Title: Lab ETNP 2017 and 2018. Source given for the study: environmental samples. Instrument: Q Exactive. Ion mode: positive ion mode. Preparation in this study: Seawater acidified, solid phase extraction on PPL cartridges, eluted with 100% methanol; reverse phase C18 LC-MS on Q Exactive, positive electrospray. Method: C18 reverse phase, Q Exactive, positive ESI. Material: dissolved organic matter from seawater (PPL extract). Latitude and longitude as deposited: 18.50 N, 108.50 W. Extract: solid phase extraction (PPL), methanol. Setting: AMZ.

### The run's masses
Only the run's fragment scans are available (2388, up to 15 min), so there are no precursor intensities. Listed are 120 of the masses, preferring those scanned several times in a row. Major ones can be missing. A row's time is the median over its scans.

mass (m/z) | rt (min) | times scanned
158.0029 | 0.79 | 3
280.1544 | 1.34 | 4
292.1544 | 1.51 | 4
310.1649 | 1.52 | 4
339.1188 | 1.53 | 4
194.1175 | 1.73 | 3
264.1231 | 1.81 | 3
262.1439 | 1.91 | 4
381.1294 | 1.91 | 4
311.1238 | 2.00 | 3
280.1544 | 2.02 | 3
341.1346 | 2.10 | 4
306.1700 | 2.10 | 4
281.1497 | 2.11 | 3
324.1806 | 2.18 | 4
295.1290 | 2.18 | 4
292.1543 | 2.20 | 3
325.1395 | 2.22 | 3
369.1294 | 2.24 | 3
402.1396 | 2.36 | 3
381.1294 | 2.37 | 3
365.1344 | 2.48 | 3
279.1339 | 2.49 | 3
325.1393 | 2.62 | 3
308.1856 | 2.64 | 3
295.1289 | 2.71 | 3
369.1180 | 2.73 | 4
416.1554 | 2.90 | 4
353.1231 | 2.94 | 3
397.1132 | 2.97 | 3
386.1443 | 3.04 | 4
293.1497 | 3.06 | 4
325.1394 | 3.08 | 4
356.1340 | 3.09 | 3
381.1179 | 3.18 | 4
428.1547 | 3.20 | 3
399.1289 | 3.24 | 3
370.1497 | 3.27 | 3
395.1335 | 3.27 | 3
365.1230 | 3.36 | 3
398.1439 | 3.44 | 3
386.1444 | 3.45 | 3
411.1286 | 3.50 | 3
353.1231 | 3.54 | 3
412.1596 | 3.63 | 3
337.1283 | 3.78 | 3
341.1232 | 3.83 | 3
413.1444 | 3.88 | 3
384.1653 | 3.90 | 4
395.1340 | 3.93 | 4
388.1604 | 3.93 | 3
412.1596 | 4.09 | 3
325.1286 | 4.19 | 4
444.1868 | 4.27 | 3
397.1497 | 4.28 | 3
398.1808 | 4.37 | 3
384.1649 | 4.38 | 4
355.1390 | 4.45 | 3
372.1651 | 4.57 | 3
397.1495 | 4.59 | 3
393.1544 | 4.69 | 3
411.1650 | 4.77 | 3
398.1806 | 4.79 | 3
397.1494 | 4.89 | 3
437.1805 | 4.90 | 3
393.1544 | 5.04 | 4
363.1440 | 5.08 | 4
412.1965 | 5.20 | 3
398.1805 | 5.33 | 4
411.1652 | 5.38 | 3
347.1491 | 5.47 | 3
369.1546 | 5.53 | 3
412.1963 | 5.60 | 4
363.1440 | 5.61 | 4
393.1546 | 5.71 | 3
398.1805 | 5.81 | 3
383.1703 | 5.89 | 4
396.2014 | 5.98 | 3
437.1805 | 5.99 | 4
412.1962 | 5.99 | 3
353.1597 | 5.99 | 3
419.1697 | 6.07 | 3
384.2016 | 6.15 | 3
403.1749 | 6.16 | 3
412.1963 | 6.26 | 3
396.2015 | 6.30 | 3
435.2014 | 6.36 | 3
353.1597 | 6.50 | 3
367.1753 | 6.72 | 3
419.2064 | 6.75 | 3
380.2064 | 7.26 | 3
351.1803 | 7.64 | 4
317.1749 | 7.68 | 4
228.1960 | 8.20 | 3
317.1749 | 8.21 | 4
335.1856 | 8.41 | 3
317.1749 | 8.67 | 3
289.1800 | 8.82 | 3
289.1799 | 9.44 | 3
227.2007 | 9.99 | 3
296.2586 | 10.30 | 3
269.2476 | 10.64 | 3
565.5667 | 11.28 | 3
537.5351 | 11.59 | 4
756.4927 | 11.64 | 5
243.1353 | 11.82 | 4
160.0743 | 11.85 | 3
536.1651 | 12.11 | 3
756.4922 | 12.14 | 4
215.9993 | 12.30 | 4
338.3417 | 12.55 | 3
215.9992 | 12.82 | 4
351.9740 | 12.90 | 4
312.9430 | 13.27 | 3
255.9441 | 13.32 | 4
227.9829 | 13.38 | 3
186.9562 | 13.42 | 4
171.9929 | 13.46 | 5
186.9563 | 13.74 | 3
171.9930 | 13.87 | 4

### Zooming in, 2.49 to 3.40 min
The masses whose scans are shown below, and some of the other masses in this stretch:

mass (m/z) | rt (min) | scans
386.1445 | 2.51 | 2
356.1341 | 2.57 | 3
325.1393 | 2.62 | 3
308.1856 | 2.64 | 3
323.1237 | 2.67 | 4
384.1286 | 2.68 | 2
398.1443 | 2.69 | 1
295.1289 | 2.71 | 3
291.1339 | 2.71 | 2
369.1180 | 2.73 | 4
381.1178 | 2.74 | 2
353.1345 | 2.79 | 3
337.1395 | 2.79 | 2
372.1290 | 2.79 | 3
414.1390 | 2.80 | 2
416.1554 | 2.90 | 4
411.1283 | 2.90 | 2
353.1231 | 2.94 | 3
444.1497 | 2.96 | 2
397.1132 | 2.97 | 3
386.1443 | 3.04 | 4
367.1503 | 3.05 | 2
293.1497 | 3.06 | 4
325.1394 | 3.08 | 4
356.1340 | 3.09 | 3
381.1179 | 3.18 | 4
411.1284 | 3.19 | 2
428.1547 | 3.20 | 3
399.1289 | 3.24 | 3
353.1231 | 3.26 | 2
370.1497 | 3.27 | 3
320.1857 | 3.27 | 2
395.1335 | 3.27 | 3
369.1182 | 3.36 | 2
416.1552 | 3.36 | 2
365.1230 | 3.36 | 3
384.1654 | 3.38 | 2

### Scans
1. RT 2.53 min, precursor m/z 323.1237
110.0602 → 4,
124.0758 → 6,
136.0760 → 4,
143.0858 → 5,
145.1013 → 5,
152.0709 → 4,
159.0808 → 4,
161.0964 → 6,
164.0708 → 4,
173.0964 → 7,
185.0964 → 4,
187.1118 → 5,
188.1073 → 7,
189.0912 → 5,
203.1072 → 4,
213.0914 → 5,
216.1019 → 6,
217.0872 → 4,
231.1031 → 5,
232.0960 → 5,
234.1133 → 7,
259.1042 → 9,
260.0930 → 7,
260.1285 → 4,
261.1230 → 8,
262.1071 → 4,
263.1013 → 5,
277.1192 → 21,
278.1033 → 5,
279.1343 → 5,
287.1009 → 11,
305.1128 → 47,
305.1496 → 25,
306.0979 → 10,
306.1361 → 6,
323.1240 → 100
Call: The ion is C15H19N2O6+. Confidence 0.99.
Peak formulas, by exact mass:
110.0602 = C6H8NO+
124.0758 = C7H10NO+
136.0760 = C8H10NO+
143.0858 = C11H11+
145.1013 = C11H13+
152.0709 = C8H10NO2+
159.0808 = C11H11O+
161.0964 = C11H13O+
164.0708 = C9H10NO2+
173.0964 = C12H13O+
185.0964 = C13H13O+
187.1118 = C13H15O+
188.1073 = C12H14NO+
189.0912 = C12H13O2+
203.1072 = C13H15O2+
213.0914 = C14H13O2+
216.1019 = C13H14NO2+
234.1133 = C13H16NO3+ loss of C2H3NO3
259.1042 = C11H17NO6+•
261.1230 = C14H17N2O3+ loss of CH2O3
262.1071 = C14H16NO4+ loss of CH3NO2
277.1192 = C14H17N2O4+ loss of CH2O2
278.1033 = C14H16NO5+ loss of CH3NO
279.1343 = C14H19N2O4+ loss of CO2
305.1128 = C15H17N2O5+ loss of H2O
306.0979 = C15H16NO6+ loss of NH3
323.1240 = C15H19N2O6+ precursor

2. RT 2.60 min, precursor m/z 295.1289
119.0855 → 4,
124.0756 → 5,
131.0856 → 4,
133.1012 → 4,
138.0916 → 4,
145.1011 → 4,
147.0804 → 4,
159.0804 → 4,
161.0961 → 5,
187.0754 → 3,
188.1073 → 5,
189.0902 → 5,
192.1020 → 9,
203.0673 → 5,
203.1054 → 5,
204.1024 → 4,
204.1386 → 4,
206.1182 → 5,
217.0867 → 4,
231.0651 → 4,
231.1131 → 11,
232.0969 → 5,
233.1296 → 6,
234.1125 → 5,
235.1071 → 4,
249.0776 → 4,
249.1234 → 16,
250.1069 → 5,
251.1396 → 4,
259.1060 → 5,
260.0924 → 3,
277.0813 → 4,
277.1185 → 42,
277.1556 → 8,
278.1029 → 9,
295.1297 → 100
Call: The ion is C14H19N2O5+. Confidence 1.00.
Peak formulas, by exact mass:
119.0855 = C9H11+
124.0756 = C7H10NO+
131.0856 = C10H11+
133.1012 = C10H13+
138.0916 = C8H12NO+
145.1011 = C11H13+
147.0804 = C10H11O+
159.0804 = C11H11O+
161.0961 = C11H13O+
187.0754 = C12H11O2+
188.1073 = C12H14NO+
189.0902 = C12H13O2+
192.1020 = C11H14NO2+
203.0673 = C7H11N2O5+ loss of C7H8
204.1024 = C12H14NO2+ loss of C2H5NO3
204.1386 = C13H18NO+ loss of CHNO4
206.1182 = C12H16NO2+ loss of C2H3NO3
217.0867 = C13H13O3+ loss of CH6N2O2
231.0651 = C13H11O4+
231.1131 = C13H15N2O2+ loss of CH2O2 + H2O
232.0969 = C13H14NO3+ loss of CH5NO2
234.1125 = C13H16NO3+ loss of CH3NO2
235.1071 = C12H15N2O3+ loss of C2H4O2
249.1234 = C13H17N2O3+ loss of CH2O2
250.1069 = C13H16NO4+ loss of CH3NO
251.1396 = C13H19N2O3+ loss of CO2
260.0924 = C14H14NO4+ loss of H2O + NH3
277.1185 = C14H17N2O4+ loss of H2O
278.1029 = C14H16NO5+ loss of NH3
295.1297 = C14H19N2O5+ precursor

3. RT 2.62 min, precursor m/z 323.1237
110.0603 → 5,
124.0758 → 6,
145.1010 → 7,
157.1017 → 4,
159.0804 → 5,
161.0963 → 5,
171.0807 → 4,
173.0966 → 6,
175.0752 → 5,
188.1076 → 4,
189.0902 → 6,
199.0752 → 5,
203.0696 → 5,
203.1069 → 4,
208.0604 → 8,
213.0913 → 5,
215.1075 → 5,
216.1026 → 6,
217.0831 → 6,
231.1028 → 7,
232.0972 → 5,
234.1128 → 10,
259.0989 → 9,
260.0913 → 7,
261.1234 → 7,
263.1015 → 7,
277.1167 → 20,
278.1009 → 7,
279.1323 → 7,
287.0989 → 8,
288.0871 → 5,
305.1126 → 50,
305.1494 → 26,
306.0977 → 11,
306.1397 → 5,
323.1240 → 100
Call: The ion is C15H19N2O6+. Confidence 0.99.
Peak formulas, by exact mass:
110.0603 = C6H8NO+
124.0758 = C7H10NO+
145.1010 = C11H13+
157.1017 = C12H13+
159.0804 = C11H11O+
161.0963 = C11H13O+
171.0807 = C12H11O+
173.0966 = C12H13O+
175.0752 = C11H11O2+
188.1076 = C12H14NO+
189.0902 = C12H13O2+
199.0752 = C13H11O2+
203.0696 = C12H11O3+
203.1069 = C13H15O2+
208.0604 = C10H10NO4+
213.0913 = C14H13O2+
215.1075 = C14H15O2+
216.1026 = C13H14NO2+
232.0972 = C13H14NO3+ loss of C2H5NO3
234.1128 = C13H16NO3+ loss of C2H3NO3
260.0913 = C14H14NO4+ loss of CH5NO2
261.1234 = C14H17N2O3+ loss of CH2O3
288.0871 = C15H14NO5+ loss of H2O + NH3
305.1126 = C15H17N2O5+ loss of H2O
306.0977 = C15H16NO6+ loss of NH3
323.1240 = C15H19N2O6+ precursor

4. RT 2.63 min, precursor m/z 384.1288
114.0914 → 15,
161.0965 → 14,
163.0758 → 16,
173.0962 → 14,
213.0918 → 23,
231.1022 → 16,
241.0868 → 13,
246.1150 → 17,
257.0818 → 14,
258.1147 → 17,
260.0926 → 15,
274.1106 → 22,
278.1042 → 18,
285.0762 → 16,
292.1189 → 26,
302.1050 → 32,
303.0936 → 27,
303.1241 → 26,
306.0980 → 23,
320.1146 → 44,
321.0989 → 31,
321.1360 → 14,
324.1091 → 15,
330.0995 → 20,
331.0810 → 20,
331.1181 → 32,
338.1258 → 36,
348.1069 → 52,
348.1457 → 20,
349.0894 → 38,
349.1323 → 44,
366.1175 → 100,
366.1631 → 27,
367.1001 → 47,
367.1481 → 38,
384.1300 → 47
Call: Tentative composition C17H22NO9+.

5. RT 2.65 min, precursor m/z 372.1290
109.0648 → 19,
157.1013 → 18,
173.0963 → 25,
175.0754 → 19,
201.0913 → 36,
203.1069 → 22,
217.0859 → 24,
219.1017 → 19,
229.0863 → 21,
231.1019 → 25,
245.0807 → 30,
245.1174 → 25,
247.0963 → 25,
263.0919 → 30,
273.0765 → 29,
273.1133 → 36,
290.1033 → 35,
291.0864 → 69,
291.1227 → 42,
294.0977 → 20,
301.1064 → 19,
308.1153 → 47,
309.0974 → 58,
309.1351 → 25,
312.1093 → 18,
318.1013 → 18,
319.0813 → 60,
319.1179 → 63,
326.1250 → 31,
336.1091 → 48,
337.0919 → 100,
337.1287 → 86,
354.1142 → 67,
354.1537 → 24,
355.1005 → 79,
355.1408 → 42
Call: The ion is C16H22NO9+. Confidence 1.00.
Peak formulas, by exact mass:
109.0648 = C7H9O+
157.1013 = C12H13+
173.0963 = C12H13O+
175.0754 = C11H11O2+
201.0913 = C13H13O2+
203.1069 = C13H15O2+
217.0859 = C13H13O3+
219.1017 = C13H15O3+
229.0863 = C14H13O3+
231.1019 = C14H15O3+
245.0807 = C14H13O4+
245.1174 = C15H17O3+
247.0963 = C14H15O4+
263.0919 = C14H15O5+
273.0765 = C15H13O5+
290.1033 = C15H16NO5+
291.0864 = C15H15O6+
294.0977 = C14H16NO6+ loss of C2H6O3
309.0974 = C15H17O7+ loss of CH5NO2
319.0813 = C16H15O7+ loss of 2 H2O + NH3
336.1091 = C16H18NO7+ loss of 2 H2O
337.0919 = C16H17O8+ loss of H2O + NH3

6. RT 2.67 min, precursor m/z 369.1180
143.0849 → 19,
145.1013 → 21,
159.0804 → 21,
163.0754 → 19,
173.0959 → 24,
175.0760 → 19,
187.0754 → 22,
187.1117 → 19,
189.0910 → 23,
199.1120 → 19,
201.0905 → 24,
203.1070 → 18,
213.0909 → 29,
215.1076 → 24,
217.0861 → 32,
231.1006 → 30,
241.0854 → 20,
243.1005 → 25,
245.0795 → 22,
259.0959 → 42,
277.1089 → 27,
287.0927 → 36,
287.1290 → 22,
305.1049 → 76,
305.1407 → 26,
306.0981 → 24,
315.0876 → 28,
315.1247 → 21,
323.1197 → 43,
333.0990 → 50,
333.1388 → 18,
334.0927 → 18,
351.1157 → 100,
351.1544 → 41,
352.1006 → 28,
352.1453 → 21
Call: Mass differences fit 3 H2O to 315.0876. By mass alone: 145.1013 C11H13+.

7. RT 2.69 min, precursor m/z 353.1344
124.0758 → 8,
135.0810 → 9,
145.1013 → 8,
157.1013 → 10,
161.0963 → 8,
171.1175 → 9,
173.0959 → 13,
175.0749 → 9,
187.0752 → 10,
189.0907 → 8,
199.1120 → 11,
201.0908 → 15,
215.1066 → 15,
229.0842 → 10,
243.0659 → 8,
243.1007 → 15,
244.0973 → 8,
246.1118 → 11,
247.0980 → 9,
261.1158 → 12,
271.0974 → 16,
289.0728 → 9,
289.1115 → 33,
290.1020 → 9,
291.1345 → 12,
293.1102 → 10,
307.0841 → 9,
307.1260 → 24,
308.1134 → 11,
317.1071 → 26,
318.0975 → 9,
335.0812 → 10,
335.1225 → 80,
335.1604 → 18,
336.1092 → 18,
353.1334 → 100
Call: Tentative composition C16H21N2O7+.

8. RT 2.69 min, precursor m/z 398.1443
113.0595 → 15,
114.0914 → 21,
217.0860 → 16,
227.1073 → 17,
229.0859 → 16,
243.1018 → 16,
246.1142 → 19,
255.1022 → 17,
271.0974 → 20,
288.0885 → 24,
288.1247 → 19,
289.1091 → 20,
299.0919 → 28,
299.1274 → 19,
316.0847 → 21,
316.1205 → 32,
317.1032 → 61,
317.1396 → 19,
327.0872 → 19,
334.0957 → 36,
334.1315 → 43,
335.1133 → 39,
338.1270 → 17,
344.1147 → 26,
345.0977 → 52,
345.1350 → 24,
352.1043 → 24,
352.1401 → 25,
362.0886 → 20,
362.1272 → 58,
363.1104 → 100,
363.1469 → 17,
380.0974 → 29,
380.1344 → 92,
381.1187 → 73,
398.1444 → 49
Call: The ion is C18H24NO9+.

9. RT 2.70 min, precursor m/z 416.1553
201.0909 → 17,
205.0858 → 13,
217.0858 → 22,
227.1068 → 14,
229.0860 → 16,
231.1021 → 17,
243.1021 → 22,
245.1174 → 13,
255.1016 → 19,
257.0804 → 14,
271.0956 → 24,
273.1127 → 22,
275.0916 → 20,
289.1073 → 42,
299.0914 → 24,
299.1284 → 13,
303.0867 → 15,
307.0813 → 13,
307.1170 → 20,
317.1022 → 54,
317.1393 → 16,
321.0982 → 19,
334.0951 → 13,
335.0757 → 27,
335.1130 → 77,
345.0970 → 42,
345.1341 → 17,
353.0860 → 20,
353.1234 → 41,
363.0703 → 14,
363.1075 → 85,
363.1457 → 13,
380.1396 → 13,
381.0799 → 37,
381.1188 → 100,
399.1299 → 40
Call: C18H26NO10+; most likely C18H22O10 as [M+NH4]+. No structure assigned. Confidence 0.97.
Peak formulas, by exact mass:
201.0909 = C13H13O2+
205.0858 = C12H13O3+
217.0858 = C13H13O3+
227.1068 = C15H15O2+
231.1021 = C14H15O3+
243.1021 = C15H15O3+
245.1174 = C15H17O3+
255.1016 = C16H15O3+
257.0804 = C15H13O4+
273.1127 = C16H17O4+
275.0916 = C15H15O5+
289.1073 = C16H17O5+
299.0914 = C17H15O5+
303.0867 = C16H15O6+
307.0813 = C15H15O7+
307.1170 = C16H19O6+
317.1022 = C17H17O6+
321.0982 = C16H17O7+
335.0757 = C16H15O8+
335.1130 = C17H19O7+
345.0970 = C18H17O7+
353.0860 = C16H17O9+
353.1234 = C17H21O8+ loss of CH5NO2
363.1075 = C18H19O8+ loss of 2 H2O + NH3
381.1188 = C18H21O9+ loss of H2O + NH3
399.1299 = C18H23O10+ loss of NH3

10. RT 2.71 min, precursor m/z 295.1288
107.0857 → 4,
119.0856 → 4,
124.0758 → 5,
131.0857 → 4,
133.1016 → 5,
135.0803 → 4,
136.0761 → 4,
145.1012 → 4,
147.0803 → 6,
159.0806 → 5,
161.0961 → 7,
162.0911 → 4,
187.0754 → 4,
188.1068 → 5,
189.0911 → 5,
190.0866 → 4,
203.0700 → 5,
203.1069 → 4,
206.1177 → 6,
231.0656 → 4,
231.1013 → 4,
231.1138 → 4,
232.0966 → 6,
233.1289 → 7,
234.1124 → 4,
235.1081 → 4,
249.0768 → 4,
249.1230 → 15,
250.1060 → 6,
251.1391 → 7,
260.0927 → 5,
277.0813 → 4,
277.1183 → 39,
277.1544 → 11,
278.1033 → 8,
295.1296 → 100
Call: The ion is C14H19N2O5+. Confidence 1.00.
Peak formulas, by exact mass:
107.0857 = C8H11+
119.0856 = C9H11+
124.0758 = C7H10NO+
131.0857 = C10H11+
133.1016 = C10H13+
135.0803 = C9H11O+
136.0761 = C8H10NO+
145.1012 = C11H13+
147.0803 = C10H11O+
159.0806 = C11H11O+
161.0961 = C11H13O+
162.0911 = C10H12NO+
187.0754 = C12H11O2+
188.1068 = C12H14NO+
189.0911 = C12H13O2+
190.0866 = C11H12NO2+
203.0700 = C12H11O3+ loss of C2H8N2O2
203.1069 = C13H15O2+ loss of CH4N2O3
206.1177 = C12H16NO2+ loss of C2H3NO3
231.0656 = C13H11O4+
231.1138 = C13H15N2O2+ loss of CH2O2 + H2O
232.0966 = C13H14NO3+ loss of CH5NO2
233.1289 = C13H17N2O2+ loss of CH2O3
234.1124 = C13H16NO3+ loss of CH3NO2
235.1081 = C12H15N2O3+ loss of C2H4O2
249.0768 = C13H13O5+ loss of CH6N2
249.1230 = C13H17N2O3+ loss of CH2O2
251.1391 = C13H19N2O3+ loss of CO2
260.0927 = C14H14NO4+ loss of H2O + NH3
277.1183 = C14H17N2O4+ loss of H2O
278.1033 = C14H16NO5+ loss of NH3
295.1296 = C14H19N2O5+ precursor

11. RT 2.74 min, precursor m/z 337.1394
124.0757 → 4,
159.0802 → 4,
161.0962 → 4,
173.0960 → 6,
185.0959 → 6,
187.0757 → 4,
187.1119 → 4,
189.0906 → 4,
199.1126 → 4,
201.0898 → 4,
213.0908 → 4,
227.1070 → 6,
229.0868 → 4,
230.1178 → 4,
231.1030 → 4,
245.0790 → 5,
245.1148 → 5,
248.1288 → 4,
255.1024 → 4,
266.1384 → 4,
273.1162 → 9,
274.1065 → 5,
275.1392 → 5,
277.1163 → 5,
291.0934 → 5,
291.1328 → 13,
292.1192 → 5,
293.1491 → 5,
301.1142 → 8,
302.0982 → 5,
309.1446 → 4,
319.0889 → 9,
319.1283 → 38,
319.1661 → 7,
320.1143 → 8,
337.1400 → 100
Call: Tentative composition C16H21N2O6+. Confidence 0.85.
Peak formulas, by exact mass:
124.0757 = C7H10NO+
159.0802 = C11H11O+
161.0962 = C11H13O+
173.0960 = C12H13O+
185.0959 = C13H13O+
187.0757 = C12H11O2+
187.1119 = C13H15O+
189.0906 = C12H13O2+
199.1126 = C14H15O+
213.0908 = C14H13O2+
227.1070 = C15H15O2+
229.0868 = C14H13O3+
230.1178 = C14H16NO2+
248.1288 = C14H18NO3+ loss of C2H3NO3
266.1384 = C14H20NO4+ loss of C2HNO2
275.1392 = C15H19N2O3+ loss of CH2O3
293.1491 = C15H21N2O4+ loss of CO2
309.1446 = C15H21N2O5+ loss of CO
319.1283 = C16H19N2O5+ loss of H2O
337.1400 = C16H21N2O6+ precursor

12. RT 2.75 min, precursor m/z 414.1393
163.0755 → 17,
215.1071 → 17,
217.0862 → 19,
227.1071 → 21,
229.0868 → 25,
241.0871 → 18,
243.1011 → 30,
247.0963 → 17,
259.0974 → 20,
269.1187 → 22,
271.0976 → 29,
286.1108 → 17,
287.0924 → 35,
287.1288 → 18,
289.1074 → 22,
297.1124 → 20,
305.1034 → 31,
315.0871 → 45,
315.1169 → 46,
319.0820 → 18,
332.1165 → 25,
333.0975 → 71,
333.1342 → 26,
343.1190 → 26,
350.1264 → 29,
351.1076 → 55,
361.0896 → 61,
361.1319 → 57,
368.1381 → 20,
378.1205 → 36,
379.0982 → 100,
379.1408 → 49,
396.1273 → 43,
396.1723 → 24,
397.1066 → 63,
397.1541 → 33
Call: C18H24NO10+; most likely C18H20O10 as [M+NH4]+. No structure assigned.

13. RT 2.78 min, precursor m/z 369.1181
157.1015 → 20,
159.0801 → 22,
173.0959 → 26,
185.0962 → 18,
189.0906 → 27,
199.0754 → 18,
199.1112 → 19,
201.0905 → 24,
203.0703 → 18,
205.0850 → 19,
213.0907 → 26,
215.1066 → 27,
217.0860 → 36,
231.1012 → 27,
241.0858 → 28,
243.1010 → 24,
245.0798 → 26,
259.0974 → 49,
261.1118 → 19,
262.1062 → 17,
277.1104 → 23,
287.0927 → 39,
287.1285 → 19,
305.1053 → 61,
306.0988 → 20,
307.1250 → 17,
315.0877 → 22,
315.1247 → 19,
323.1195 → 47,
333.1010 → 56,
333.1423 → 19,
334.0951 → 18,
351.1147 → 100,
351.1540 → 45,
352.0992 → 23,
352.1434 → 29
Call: Tentative composition C17H21O9+.

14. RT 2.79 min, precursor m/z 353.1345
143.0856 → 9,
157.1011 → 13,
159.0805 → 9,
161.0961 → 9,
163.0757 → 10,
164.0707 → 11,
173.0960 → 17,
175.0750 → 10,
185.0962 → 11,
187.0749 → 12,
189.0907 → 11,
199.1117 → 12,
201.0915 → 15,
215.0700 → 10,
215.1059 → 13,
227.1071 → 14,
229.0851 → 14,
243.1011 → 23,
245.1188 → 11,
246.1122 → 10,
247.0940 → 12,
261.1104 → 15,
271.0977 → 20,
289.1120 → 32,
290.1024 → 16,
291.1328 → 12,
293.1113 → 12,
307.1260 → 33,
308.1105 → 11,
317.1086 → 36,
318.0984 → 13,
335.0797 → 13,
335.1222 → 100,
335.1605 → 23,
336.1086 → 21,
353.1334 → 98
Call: Tentative composition C16H21N2O7+.

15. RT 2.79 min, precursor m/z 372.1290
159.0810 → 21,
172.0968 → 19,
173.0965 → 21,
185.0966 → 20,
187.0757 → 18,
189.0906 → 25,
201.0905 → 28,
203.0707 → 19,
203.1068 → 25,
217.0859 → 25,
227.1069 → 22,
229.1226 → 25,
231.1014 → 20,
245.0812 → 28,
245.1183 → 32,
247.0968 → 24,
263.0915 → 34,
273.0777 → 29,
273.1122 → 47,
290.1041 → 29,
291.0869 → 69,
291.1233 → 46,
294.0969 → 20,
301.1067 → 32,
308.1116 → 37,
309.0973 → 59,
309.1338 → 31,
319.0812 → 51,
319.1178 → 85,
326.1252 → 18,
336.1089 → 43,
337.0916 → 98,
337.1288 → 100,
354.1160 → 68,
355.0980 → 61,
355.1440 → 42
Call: The ion is C16H22NO9+. Confidence 1.00.
Peak formulas, by exact mass:
159.0810 = C11H11O+
172.0968 = C8H14NO3+
173.0965 = C12H13O+
185.0966 = C13H13O+
187.0757 = C12H11O2+
189.0906 = C12H13O2+
201.0905 = C13H13O2+
203.0707 = C12H11O3+
203.1068 = C13H15O2+
217.0859 = C13H13O3+
227.1069 = C15H15O2+
229.1226 = C15H17O2+
231.1014 = C14H15O3+
245.0812 = C14H13O4+
245.1183 = C15H17O3+
247.0968 = C14H15O4+
263.0915 = C14H15O5+
291.0869 = C15H15O6+
294.0969 = C14H16NO6+ loss of C2H6O3
309.0973 = C15H17O7+ loss of CH5NO2
319.0812 = C16H15O7+ loss of 2 H2O + NH3
336.1089 = C16H18NO7+ loss of 2 H2O
337.0916 = C16H17O8+ loss of H2O + NH3

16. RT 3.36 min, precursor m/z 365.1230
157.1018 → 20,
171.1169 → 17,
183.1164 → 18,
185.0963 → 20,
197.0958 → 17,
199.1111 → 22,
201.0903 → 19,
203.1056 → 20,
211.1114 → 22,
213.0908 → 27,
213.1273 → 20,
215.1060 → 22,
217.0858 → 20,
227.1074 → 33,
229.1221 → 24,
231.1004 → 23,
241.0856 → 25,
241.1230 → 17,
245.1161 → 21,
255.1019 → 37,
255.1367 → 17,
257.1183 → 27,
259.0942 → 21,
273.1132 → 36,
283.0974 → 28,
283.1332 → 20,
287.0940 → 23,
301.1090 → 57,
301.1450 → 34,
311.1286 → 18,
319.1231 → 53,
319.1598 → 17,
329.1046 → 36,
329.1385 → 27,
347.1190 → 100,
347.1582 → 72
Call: Tentative composition C18H21O8+.

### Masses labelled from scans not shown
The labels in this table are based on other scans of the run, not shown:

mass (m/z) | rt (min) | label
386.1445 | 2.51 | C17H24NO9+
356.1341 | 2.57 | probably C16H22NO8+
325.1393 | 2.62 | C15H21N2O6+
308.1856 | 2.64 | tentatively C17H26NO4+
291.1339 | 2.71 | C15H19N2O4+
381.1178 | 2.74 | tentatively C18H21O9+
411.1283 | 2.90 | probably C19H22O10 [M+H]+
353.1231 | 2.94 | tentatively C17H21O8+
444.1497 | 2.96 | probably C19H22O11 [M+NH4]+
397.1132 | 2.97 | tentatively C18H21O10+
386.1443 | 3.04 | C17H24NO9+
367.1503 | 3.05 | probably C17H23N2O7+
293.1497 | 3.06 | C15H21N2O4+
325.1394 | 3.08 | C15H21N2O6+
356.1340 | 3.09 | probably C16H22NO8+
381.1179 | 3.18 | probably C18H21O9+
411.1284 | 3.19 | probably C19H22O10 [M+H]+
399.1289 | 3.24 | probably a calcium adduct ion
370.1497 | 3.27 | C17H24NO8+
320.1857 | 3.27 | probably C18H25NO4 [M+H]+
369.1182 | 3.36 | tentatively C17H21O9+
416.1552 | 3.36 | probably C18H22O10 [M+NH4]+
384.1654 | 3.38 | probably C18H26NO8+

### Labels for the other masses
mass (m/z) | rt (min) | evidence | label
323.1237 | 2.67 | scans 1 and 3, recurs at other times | C15H19N2O6+ (perhaps background, or a peak's tail)
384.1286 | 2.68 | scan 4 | tentatively C17H22NO9+
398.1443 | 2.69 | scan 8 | probably C18H24NO9+
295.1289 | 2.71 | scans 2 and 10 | C14H19N2O5+
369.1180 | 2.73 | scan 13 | tentatively C17H21O9+
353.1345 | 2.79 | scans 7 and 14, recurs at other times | tentatively C16H21N2O7+ (perhaps background, or a peak's tail)
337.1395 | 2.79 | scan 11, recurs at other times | tentatively C16H21N2O6+ (perhaps background, or a peak's tail)
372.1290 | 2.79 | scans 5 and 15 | C16H22NO9+
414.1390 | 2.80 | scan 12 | probably C18H20O10 [M+NH4]+
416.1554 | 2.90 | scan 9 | probably C18H22O10 [M+NH4]+
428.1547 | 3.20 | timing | probably [M+NH4]+ of the molecule that gives 411.1284 (C19H22O10)
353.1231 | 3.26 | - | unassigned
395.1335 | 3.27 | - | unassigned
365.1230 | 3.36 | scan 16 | tentatively C18H21O8+

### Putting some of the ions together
- At 3.19 min, 2 masses probably come from one molecule, C19H22O10: 411.1284 [M+H]+ and 428.1547 [M+NH4]+.